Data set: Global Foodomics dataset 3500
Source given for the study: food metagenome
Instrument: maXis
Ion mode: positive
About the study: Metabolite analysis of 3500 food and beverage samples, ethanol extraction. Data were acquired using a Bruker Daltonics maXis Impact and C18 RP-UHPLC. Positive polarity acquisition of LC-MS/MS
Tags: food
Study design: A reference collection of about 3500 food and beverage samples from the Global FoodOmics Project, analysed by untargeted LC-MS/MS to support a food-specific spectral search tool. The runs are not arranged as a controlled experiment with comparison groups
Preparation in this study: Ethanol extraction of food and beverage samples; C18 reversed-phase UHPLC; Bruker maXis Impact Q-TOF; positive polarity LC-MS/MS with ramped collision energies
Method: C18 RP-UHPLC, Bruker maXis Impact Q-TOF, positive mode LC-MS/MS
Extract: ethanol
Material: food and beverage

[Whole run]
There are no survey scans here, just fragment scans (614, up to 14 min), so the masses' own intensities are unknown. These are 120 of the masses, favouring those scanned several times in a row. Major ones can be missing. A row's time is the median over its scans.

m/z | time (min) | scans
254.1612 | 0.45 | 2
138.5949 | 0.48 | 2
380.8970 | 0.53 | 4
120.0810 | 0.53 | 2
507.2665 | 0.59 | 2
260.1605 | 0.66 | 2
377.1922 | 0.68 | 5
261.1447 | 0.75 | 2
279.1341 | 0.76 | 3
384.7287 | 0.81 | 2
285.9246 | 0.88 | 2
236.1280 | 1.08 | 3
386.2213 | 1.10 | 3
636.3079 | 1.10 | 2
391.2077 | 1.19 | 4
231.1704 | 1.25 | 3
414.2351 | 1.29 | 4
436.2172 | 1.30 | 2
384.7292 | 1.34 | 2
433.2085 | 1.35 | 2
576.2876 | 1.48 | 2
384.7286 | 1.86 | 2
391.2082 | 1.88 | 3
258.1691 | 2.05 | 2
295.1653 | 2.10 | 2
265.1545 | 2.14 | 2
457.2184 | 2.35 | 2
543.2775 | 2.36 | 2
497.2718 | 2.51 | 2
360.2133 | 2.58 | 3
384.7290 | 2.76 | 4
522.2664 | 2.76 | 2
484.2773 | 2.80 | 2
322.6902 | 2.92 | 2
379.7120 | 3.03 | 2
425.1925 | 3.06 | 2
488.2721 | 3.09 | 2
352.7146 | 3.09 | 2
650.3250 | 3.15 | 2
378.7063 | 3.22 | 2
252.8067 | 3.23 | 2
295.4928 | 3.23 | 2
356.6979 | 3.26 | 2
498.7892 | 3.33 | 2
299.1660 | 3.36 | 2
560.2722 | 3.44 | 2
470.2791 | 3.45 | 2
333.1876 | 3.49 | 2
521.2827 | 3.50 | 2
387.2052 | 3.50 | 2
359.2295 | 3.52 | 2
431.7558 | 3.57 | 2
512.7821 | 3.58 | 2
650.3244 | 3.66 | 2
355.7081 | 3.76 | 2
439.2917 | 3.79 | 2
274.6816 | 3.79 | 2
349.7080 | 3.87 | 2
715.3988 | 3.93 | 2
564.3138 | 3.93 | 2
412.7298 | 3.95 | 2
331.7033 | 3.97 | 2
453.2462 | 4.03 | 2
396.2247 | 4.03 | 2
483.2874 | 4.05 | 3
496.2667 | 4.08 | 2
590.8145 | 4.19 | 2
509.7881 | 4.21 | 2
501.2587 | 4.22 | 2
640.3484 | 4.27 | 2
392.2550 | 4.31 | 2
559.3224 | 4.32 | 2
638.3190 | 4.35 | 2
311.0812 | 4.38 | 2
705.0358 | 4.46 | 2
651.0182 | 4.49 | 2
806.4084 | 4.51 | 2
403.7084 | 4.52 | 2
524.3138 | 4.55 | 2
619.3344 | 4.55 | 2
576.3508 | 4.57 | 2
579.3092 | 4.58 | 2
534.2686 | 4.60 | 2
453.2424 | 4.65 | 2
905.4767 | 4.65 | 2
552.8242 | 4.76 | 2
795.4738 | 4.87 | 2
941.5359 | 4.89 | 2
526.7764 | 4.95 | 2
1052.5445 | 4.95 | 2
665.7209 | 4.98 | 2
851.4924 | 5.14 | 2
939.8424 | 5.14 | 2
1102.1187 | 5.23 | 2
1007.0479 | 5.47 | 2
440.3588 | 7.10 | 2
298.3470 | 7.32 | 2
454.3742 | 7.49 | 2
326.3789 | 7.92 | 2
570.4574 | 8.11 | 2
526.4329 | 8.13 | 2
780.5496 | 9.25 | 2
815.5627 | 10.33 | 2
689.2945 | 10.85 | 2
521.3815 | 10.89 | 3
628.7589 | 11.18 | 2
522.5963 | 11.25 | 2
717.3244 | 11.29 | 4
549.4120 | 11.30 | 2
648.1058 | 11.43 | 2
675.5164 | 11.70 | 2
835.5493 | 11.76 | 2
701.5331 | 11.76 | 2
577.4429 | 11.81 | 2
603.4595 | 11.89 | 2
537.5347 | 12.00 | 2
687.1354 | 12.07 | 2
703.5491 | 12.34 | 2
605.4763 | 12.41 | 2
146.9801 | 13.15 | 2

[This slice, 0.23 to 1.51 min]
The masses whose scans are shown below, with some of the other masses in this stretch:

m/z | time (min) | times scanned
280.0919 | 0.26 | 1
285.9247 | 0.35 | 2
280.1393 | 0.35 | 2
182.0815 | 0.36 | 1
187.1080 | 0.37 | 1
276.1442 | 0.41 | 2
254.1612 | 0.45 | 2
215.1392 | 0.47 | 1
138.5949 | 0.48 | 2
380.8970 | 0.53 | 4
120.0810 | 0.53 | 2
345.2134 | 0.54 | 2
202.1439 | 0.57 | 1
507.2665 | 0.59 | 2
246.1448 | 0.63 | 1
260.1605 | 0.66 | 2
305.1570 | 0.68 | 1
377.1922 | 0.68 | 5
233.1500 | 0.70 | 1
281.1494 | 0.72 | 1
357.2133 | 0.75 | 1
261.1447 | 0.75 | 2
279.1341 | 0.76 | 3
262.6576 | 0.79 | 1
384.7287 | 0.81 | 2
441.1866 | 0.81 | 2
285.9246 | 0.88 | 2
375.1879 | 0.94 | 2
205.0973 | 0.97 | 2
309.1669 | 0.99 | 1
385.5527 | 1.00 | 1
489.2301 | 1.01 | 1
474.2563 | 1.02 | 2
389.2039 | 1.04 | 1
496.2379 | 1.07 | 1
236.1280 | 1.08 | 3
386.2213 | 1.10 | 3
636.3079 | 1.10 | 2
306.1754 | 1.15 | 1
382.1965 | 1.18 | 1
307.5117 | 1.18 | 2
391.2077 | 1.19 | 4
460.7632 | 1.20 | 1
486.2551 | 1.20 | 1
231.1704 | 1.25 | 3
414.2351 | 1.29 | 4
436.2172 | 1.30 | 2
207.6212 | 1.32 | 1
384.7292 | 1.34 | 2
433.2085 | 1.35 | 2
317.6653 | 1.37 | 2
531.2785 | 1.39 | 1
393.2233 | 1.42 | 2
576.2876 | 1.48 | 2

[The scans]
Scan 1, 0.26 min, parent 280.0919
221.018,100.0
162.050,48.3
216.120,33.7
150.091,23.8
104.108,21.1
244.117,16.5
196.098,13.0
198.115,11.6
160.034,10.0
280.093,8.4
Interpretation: Ion formula C8H20NNaO6P+; adduct and structure open. A better scan would help confirm this.

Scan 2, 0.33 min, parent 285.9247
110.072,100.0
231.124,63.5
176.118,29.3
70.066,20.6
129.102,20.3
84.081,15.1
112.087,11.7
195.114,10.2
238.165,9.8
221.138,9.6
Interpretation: Small ions: 84.081 C5H10N+.

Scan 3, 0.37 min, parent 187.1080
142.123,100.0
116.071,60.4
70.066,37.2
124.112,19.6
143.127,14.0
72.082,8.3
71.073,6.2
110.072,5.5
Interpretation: Ion formula C8H15N2O3+; adduct and structure open. A better scan would help confirm this.

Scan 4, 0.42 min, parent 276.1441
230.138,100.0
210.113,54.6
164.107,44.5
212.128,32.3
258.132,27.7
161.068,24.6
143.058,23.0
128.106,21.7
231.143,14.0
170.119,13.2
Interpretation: Ion formula C12H22NO6+; adduct and structure open. Confidence 1.00. Class: Carboxylic acids and derivatives.
Peaks: 128.106 C7H14NO+; 164.107 C10H14NO+; 170.119 C9H16NO2+; 210.113 C11H16NO3+; 212.128 C11H18NO3+ (loss of CH2O2 + H2O)
Structure candidates for C12H23NO7 [M+H-H2O]+, most likely first: CC(C)CC(NCC(=O)C(O)C(O)C(O)CO)C(=O)O: 18%; CC(C)CC(NC(C=O)C(O)C(O)C(O)CO)C(=O)O: 16%; something else: 66%

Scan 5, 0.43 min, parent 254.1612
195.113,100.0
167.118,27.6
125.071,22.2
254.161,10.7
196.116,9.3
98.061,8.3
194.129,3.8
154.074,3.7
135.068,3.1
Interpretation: Ion formula C11H20N5O2+; adduct and structure open. Confidence 1.00. Class: Carboxylic acids and derivatives.
Peaks: 98.061 C5H8NO+; 125.071 C6H9N2O+; 167.118 C9H15N2O+ (loss of C2H5N3O); 195.113 C10H15N2O2+ (loss of CH5N3); 254.161 C11H20N5O2+ (precursor)

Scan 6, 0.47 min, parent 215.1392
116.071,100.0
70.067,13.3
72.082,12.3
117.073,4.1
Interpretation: C10H19N2O3+; most likely C10H18N2O3 as [M+H]+. No structure assigned. Confidence 0.93. Class: Carboxylic acids and derivatives. A better scan would help confirm this.
Peaks: 116.071 C5H10NO2+ (loss of C5H9NO)

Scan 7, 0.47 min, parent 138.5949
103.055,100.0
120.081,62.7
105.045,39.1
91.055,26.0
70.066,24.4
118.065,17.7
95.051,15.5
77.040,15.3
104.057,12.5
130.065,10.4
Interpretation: Unknown.

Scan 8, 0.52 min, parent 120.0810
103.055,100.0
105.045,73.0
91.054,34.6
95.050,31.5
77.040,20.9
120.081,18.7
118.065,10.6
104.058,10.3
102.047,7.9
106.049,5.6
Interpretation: Ion formula C8H10N+; adduct and structure open.

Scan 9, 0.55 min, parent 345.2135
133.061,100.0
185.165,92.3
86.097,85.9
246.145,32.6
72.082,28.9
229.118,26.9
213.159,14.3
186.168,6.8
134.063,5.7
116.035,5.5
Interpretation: C15H29N4O5+; most likely C15H28N4O5 as [M+H]+. No structure assigned. Confidence 1.00. Class: Polypeptides.
Peaks: 86.097 C5H12N+; 116.035 C4H6NO3+; 133.061 C4H9N2O3+; 185.165 C10H21N2O+; 213.159 C11H21N2O2+; 229.118 C10H17N2O4+; 246.145 C10H20N3O4+ (loss of C5H9NO)
Structure candidates for C15H28N4O5 [M+H]+, most likely first: Val-Leu-Asn, CC(C)CC(NC(=O)C(N)C(C)C)C(=O)NC(CC(N)=O)C(=O)O: 21%; Val-Ile-Asn, CCC(C)C(NC(=O)C(N)C(C)C)C(=O)NC(CC(N)=O)C(=O)O: 8%; something else: 71%

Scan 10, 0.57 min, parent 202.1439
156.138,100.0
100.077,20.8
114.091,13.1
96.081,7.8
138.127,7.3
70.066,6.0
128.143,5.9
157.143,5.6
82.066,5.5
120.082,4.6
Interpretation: C10H20NO3+; most likely C10H19NO3 as [M+H]+. No structure assigned. Confidence 0.97. Class: Carboxylic acids and derivatives.
Peaks: 96.081 C6H10N+; 100.077 C5H10NO+; 114.091 C6H12NO+ (loss of C4H8O2); 120.082 C8H10N+; 128.143 C8H18N+ (loss of C2H2O3); 138.127 C9H16N+ (loss of CH2O2 + H2O); 156.138 C9H18NO+ (loss of CH2O2)
Structure candidates for C10H19NO3 [M+H]+, most likely first: CC(=O)C(C)NC(CC(C)C)C(=O)O (in silico): 8%; CCC(C)C(NC(C)C(C)=O)C(=O)O (in silico): 7%; something else: 85%

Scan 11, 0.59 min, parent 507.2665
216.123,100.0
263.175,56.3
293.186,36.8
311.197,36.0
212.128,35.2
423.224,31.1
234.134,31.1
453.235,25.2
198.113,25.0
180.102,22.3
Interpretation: C21H39N4O10+; most likely C21H38N4O10 as [M+H]+. No structure assigned. Confidence 0.92. Class: Carboxylic acids and derivatives.
Peaks: 180.102 C10H14NO2+; 198.113 C10H16NO3+; 212.128 C11H18NO3+; 216.123 C10H18NO4+; 234.134 C10H20NO5+; 263.175 C15H23N2O2+; 293.186 C16H25N2O3+; 311.197 C16H27N2O4+; 453.235 C21H33N4O7+ (loss of 3 H2O)
Structure candidates for C21H38N4O10 [M+H]+, most likely first: CC(C)CC(NC(=O)C(NCC(=O)C(O)C(O)C(O)CO)C(C)C)C(=O)NC(CC(N)=O)C(=O)O (in silico): 11%; CCC(C)C(NC(=O)C(NCC(=O)C(O)C(O)C(O)CO)C(C)C)C(=O)NC(CC(N)=O)C(=O)O (in silico): 5%; something else: 84%

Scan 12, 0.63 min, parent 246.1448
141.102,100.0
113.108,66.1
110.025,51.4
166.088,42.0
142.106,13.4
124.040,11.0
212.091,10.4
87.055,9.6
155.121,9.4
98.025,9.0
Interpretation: Small ions: 113.108 C6H13N2+, 87.055 C3H7N2O+.

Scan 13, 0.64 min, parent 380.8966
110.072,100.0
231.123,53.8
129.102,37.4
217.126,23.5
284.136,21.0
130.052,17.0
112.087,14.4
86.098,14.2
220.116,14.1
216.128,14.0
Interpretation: Small ions: 112.087 C5H10N3+.

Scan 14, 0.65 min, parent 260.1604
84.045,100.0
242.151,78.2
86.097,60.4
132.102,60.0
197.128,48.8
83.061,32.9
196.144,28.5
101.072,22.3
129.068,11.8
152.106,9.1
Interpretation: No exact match. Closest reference: gamma-Glutamylleucine, CC(C)CC(NC(=O)CCC(N)C(=O)O)C(=O)O ([M+H]+ 261.1445), shifted by -0.9840 (+HN -O). 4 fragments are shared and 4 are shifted. That gives C11H21N3O4 ([M+H]+). The scaffold is a hypothesis.
Peaks: 83.061 C4H7N2+; 84.045 C4H6NO+; 86.097 C5H12N+; 101.072 C4H9N2O+; 132.102 C6H14NO2+; 197.128 C10H17N2O2+ (loss of CH5NO2); 242.151 C11H20N3O3+ (loss of H2O)

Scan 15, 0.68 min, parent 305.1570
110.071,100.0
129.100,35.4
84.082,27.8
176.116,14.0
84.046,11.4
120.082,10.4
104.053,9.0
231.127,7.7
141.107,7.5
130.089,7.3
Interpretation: Mass differences fit C5H7NO3 to 176.116. Small ions: 110.071 C5H8N3+.

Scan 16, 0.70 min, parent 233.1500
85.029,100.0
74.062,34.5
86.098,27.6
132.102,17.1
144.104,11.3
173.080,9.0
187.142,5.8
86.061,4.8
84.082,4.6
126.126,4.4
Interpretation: [M+H]+ of C10H20N2O4; a weak lead is Threonylleucine, CC(C)CC(NC(=O)C(N)C(C)O)C(=O)O or something close to it. Confidence 0.60. Class: Carboxylic acids and derivatives. A better scan would help confirm this.
Peaks: 85.029 C4H5O2+; 86.061 C4H8NO+; 132.102 C6H14NO2+
Structure candidates for C10H20N2O4 [M+H]+, most likely first: Threonylleucine, CC(C)CC(NC(=O)C(N)C(C)O)C(=O)O: 45%; Thr-Ile, CCC(C)C(NC(=O)C(N)C(C)O)C(=O)O: 6%; something else: 49%

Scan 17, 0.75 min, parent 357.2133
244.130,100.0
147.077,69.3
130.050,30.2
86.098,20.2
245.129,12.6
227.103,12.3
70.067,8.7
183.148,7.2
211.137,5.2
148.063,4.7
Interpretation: [M+H]+ of C16H28N4O5; a weak lead is Ile-Pro-Gln, CCC(C)C(N)C(=O)N1CCCC1C(=O)NC(CCC(N)=O)C(=O)O or something close to it. Confidence 0.53.
Peaks: 86.098 C5H12N+; 130.050 C5H8NO3+; 147.077 C5H11N2O3+; 227.103 C10H15N2O4+; 244.130 C10H18N3O4+; 245.129 C14H17N2O2+
Structure candidates for C16H28N4O5 [M+H]+, most likely first: Ile-Pro-Gln, CCC(C)C(N)C(=O)N1CCCC1C(=O)NC(CCC(N)=O)C(=O)O: 38%; Leu-Pro-Gln, CC(C)CC(N)C(=O)N1CCCC1C(=O)NC(CCC(N)=O)C(=O)O: 20%; something else: 42%

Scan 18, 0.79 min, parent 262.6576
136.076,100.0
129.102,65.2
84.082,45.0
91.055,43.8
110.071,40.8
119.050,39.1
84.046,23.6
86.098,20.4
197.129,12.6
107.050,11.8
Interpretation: Not annotated.

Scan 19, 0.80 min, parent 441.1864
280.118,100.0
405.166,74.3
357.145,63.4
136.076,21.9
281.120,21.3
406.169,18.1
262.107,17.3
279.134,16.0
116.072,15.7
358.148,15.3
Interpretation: C20H29N2O9+; most likely C20H28N2O9 as [M+H]+. No structure assigned. Confidence 0.96. Class: Carboxylic acids and derivatives.
Peaks: 116.072 C5H10NO2+; 136.076 C8H10NO+; 262.107 C14H16NO4+; 279.134 C14H19N2O4+; 280.118 C14H18NO5+; 357.145 C19H21N2O5+; 405.166 C20H25N2O7+ (loss of 2 H2O)
Structure candidates for C20H28N2O9 [M+H]+, most likely first: O=C(CNC(Cc1ccc(O)cc1)C(=O)N1CCCC1C(=O)O)C(O)C(O)C(O)CO (in silico): 7%; O=C(O)C1CCCN1C(=O)C(Cc1ccc(O)cc1)NCC1(O)OC(CO)C(O)C1O (in silico): 6%; something else: 87%

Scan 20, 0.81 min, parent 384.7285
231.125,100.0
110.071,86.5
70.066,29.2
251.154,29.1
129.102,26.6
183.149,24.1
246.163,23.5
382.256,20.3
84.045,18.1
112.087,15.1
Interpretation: Small ions: 129.102 C6H13N2O+, 112.087 C5H10N3+, 110.071 C5H8N3+.

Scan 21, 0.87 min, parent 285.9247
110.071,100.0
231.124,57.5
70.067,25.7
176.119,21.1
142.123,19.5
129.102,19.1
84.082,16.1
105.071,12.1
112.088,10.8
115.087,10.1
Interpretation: Not annotated.

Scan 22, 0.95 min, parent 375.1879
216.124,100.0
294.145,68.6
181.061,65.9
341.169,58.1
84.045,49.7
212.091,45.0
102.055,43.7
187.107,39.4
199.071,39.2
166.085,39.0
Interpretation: [M+H]+ of C15H26N4O7; a weak lead is Glu-Asn-Leu, CC(C)CC(NC(=O)C(CC(N)=O)NC(=O)C(N)CCC(=O)O)C(=O)O or something close to it. Confidence 0.50.
Peaks: 84.045 C4H6NO+; 102.055 C4H8NO2+; 166.085 C7H10N4O+•; 181.061 C8H9N2O3+; 199.071 C8H11N2O4+; 212.091 C8H12N4O3+•; 216.124 C10H18NO4+; 294.145 C14H20N3O4+
Structure candidates for C15H26N4O7 [M+H]+, most likely first: Glu-Asn-Leu, CC(C)CC(NC(=O)C(CC(N)=O)NC(=O)C(N)CCC(=O)O)C(=O)O: 21%; Glu-Asn-Ile, CCC(C)C(NC(=O)C(CC(N)=O)NC(=O)C(N)CCC(=O)O)C(=O)O: 7%; something else: 72%

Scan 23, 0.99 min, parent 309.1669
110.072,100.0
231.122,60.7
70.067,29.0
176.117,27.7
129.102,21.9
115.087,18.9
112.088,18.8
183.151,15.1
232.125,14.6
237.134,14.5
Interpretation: Small ions: 115.087 C5H11N2O+, 110.072 C5H8N3+.

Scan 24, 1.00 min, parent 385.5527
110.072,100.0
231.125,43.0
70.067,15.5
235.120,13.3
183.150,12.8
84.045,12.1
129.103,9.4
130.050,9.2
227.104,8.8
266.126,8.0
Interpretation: Small ions: 130.050 C5H8NO3+, 129.103 C6H13N2O+, 110.072 C5H8N3+, 84.045 C4H6NO+.

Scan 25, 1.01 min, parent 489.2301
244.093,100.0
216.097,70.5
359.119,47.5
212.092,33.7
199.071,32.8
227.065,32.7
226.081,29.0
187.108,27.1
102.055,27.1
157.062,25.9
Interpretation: [M+H]+ of C19H32N6O9; a weak lead is CCC(C)C(NC(=O)C(CC(N)=O)NC(=O)C(CCC(=O)O)NC(=O)C(N)CC(N)=O)C(=O)O or something close to it. Confidence 0.52.
Peaks: 102.055 C4H8NO2+; 157.062 C6H9N2O3+; 187.108 C8H15N2O3+; 199.071 C8H11N2O4+; 212.092 C10H14NO4+; 216.097 C6H12N6O3+•; 226.081 C7H10N6O3+•; 244.093 C9H14N3O5+; 359.119 C13H19N4O8+
Structure candidates for C19H32N6O9 [M+H]+, most likely first: CCC(C)C(NC(=O)C(CC(N)=O)NC(=O)C(CCC(=O)O)NC(=O)C(N)CC(N)=O)C(=O)O: 25%; CC(C)CC(NC(=O)C(CC(N)=O)NC(=O)C(CCC(=O)O)NC(=O)C(N)CC(N)=O)C(=O)O (in silico): 8%; something else: 67%

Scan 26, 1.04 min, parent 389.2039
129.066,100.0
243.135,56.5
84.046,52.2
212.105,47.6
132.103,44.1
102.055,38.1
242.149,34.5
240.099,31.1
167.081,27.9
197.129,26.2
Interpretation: [M+H]+ of C16H28N4O7; a weak lead is Glu-Gln-Leu, CC(C)CC(NC(=O)C(CCC(N)=O)NC(=O)C(N)CCC(=O)O)C(=O)O or something close to it. Confidence 0.51. Class: Carboxylic acids and derivatives.
Peaks: 102.055 C4H8NO2+; 129.066 C5H9N2O2+; 132.103 C6H14NO2+; 167.081 C8H11N2O2+; 197.129 C10H17N2O2+; 212.105 C11H16O4+•; 240.099 C10H14N3O4+; 243.135 C11H19N2O4+
Structure candidates for C16H28N4O7 [M+H]+, most likely first: Glu-Gln-Leu, CC(C)CC(NC(=O)C(CCC(N)=O)NC(=O)C(N)CCC(=O)O)C(=O)O: 15%; Glu-Gln-Ile, CCC(C)C(NC(=O)C(CCC(N)=O)NC(=O)C(N)CCC(=O)O)C(=O)O: 6%; Gln-Glu-Leu, CC(C)CC(NC(=O)C(CCC(=O)O)NC(=O)C(N)CCC(N)=O)C(=O)O: 3%; something else: 76%

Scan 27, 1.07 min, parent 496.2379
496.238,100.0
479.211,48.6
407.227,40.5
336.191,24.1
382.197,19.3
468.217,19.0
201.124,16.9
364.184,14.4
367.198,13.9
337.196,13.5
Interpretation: C20H35N5NaO8+; most likely C20H35N5O8 as [M+Na]+. No structure assigned. Confidence 0.94.
Peaks: 201.124 C9H17N2O3+; 367.198 C17H27N4O5+; 407.227 C18H32N4NaO5+ (loss of C2H3NO3); 479.211 C20H32N4NaO8+ (loss of NH3); 496.238 C20H35N5NaO8+ (precursor)

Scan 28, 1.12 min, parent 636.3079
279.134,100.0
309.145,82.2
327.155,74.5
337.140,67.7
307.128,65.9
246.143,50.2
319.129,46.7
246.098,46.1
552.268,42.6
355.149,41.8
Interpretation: Unassigned.

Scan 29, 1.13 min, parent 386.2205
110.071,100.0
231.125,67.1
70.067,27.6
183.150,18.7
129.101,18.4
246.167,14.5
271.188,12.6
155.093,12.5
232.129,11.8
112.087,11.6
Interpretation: Small ions: 155.093 C6H11N4O+, 112.087 C5H10N3+, 110.071 C5H8N3+.

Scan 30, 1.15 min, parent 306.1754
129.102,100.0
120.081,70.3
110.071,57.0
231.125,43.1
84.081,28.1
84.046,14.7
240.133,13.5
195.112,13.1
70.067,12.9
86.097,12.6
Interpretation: Small ions: 110.071 C5H8N3+, 86.097 C5H12N+, 84.081 C5H10N+.

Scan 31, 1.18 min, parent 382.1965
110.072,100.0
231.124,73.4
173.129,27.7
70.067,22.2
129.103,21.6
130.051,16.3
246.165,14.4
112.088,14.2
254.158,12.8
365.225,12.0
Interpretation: Small ions: 173.129 C8H17N2O2+.

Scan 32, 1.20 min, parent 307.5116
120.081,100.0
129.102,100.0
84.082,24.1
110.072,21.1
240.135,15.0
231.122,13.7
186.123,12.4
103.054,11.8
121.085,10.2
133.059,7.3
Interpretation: Small ions: 103.054 C8H7+.

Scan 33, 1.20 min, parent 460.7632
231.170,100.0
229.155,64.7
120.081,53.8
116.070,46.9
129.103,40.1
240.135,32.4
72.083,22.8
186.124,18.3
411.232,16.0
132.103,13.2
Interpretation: Small ions: 132.103 C6H14NO2+, 129.103 C6H13N2O+, 120.081 C8H10N+.

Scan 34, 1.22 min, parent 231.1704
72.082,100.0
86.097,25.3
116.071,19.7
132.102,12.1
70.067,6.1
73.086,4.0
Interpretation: Ion formula C11H23N2O3+; adduct and structure open. A better scan would help confirm this. Some main peaks are unassigned, so the spectrum may be mixed.

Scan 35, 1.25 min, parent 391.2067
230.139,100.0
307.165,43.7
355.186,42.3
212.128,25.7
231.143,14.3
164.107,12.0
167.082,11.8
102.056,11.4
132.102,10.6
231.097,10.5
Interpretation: C17H31N2O8+; most likely C17H30N2O8 as [M+H]+. No structure assigned. Confidence 0.85. Class: Carboxylic acids and derivatives.
Peaks: 102.056 C4H8NO2+; 132.102 C6H14NO2+; 164.107 C10H14NO+; 167.082 C8H11N2O2+; 212.128 C11H18NO3+; 230.139 C11H20NO4+; 231.097 C9H15N2O5+; 307.165 C16H23N2O4+; 355.186 C17H27N2O6+ (loss of 2 H2O)
Structure candidates for C17H30N2O8 [M+H]+, most likely first: CC(C)CC(NCC(=O)C(O)C(O)C(O)CO)C(=O)N1CCCC1C(=O)O (in silico): 15%; something else: 85%

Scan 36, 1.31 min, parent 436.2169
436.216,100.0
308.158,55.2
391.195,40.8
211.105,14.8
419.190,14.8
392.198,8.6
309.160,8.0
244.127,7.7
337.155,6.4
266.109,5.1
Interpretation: C18H31N5NaO6+; most likely C18H31N5O6 as [M+Na]+. No structure assigned. Confidence 0.95. Class: Polypeptides.
Peaks: 211.105 C8H16N2NaO3+; 244.127 C8H19N3NaO4+; 266.109 C5H17N5NaO6+; 391.195 C17H28N4NaO5+ (loss of CH3NO); 419.190 C18H28N4NaO6+ (loss of NH3); 436.216 C18H31N5NaO6+ (precursor)
Structure candidates for C18H31N5O6 [M+Na]+, most likely first: CC(C)CC(N)C(=O)NCC(=O)N1CCCC1C(=O)NC(CCC(N)=O)C(=O)O (in silico): 7%; CCC(C)C(N)C(=O)NCC(=O)N1CCCC1C(=O)NC(CCC(N)=O)C(=O)O (in silico): 3%; something else: 90%

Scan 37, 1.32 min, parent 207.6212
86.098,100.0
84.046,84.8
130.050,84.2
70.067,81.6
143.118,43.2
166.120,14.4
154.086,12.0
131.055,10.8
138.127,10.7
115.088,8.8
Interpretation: Unknown.

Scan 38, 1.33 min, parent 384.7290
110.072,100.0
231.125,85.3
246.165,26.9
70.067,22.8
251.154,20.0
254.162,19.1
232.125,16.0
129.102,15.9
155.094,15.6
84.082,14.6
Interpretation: No annotation.

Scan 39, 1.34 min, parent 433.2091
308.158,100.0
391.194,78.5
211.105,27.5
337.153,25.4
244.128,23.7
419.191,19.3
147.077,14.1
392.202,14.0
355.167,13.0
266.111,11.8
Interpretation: Small ions: 147.077 C5H11N2O3+.

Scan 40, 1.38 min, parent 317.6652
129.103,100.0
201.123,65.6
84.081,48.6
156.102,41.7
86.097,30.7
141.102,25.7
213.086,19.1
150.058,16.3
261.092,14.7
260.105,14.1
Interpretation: Small ions: 86.097 C5H12N+, 84.081 C5H10N+.

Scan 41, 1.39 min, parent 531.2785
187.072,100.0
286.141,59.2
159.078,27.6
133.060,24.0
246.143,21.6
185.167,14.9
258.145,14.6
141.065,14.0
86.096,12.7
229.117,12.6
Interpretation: Ion formula probably C22H39N6O9+. The call may need more than this one scan. Confidence 0.64.
Peaks: 86.096 C5H12N+; 159.078 C6H11N2O3+; 187.072 C7H11N2O4+; 229.117 C8H15N5O3+•; 258.145 C11H20N3O4+; 286.141 C12H20N3O5+

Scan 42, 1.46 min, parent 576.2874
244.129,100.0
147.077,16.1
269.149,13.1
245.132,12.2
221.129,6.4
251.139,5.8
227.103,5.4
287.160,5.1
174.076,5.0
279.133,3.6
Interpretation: Ion formula probably C24H42N5O11+. Confidence 0.83.
Peaks: 147.077 C5H11N2O3+; 174.076 C7H12NO4+; 221.129 C12H17N2O2+; 227.103 C10H15N2O4+; 244.129 C10H18N3O4+; 251.139 C13H19N2O3+; 287.160 C13H23N2O5+

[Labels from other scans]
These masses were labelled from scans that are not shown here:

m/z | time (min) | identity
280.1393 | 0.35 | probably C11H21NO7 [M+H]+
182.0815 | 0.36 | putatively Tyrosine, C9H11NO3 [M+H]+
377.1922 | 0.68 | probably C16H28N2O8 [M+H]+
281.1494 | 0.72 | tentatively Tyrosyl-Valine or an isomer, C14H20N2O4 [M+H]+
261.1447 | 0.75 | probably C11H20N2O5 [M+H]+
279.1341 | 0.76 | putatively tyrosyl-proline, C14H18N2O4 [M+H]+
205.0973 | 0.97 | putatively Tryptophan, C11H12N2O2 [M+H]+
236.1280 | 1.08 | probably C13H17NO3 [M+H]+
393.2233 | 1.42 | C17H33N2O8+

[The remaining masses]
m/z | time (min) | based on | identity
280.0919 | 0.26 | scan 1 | probably C8H20NNaO6P+
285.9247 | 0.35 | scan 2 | not assigned
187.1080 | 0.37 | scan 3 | probably C8H15N2O3+
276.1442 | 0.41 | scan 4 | C12H22NO6+
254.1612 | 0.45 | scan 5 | C11H20N5O2+
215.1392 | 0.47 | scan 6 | probably C10H18N2O3 [M+H]+
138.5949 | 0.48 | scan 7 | not assigned
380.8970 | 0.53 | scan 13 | not assigned
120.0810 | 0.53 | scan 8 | probably C8H10N+
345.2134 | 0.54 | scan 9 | probably C15H28N4O5 [M+H]+
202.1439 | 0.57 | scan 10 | probably C10H19NO3 [M+H]+
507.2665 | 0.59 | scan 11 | probably C21H38N4O10 [M+H]+
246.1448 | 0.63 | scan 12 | not assigned
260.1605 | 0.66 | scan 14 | probably C11H21N3O4 [M+H]+
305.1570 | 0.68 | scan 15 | not assigned
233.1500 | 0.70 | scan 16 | tentatively Threonylleucine or an isomer, C10H20N2O4 [M+H]+
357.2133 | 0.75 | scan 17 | tentatively Ile-Pro-Gln or an isomer, C16H28N4O5 [M+H]+
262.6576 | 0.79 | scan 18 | not assigned
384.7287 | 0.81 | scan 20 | not assigned
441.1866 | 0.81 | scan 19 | probably C20H28N2O9 [M+H]+
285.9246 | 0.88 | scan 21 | not assigned
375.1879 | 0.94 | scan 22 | tentatively Glu-Asn-Leu or an isomer, C15H26N4O7 [M+H]+
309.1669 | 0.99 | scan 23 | not assigned
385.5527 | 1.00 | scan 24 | not assigned
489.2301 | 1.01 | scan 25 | tentatively CCC(C)C(NC(=O)C(CC(N)=O)NC(=O)C(CCC(=O)O)NC(=O)C(N)CC(N)=O)C(=O)O or an isomer, C19H32N6O9 [M+H]+
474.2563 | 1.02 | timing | probably [M+H]+ of the molecule that gives 496.2379 (C20H35N5O8)
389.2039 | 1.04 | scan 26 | tentatively Glu-Gln-Leu or an isomer, C16H28N4O7 [M+H]+
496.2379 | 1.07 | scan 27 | probably C20H35N5O8 [M+Na]+
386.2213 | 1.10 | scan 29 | not assigned
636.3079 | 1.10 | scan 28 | not assigned
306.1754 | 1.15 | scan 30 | not assigned
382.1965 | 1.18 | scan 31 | not assigned
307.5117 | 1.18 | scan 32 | not assigned
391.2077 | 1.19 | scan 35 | probably C17H30N2O8 [M+H]+
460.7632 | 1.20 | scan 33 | not assigned
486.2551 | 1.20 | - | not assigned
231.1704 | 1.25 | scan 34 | probably C11H23N2O3+ (the spectrum may be mixed)
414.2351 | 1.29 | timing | probably [M+H]+ of the molecule that gives 436.2172 (C18H31N5O6)
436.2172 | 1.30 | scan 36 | probably C18H31N5O6 [M+Na]+
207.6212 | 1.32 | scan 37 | not assigned
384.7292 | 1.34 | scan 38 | not assigned
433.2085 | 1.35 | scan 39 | not assigned
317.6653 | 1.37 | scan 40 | not assigned
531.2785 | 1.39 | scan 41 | tentatively C22H39N6O9+
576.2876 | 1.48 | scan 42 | tentatively C24H42N5O11+

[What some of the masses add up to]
- At 1.07 min, 2 masses probably come from one molecule, C20H35N5O8: 496.2379 [M+Na]+ and 474.2563 [M+H]+.
- At 1.30 min, 2 masses probably come from one molecule, C18H31N5O6: 436.2172 [M+Na]+ and 414.2351 [M+H]+.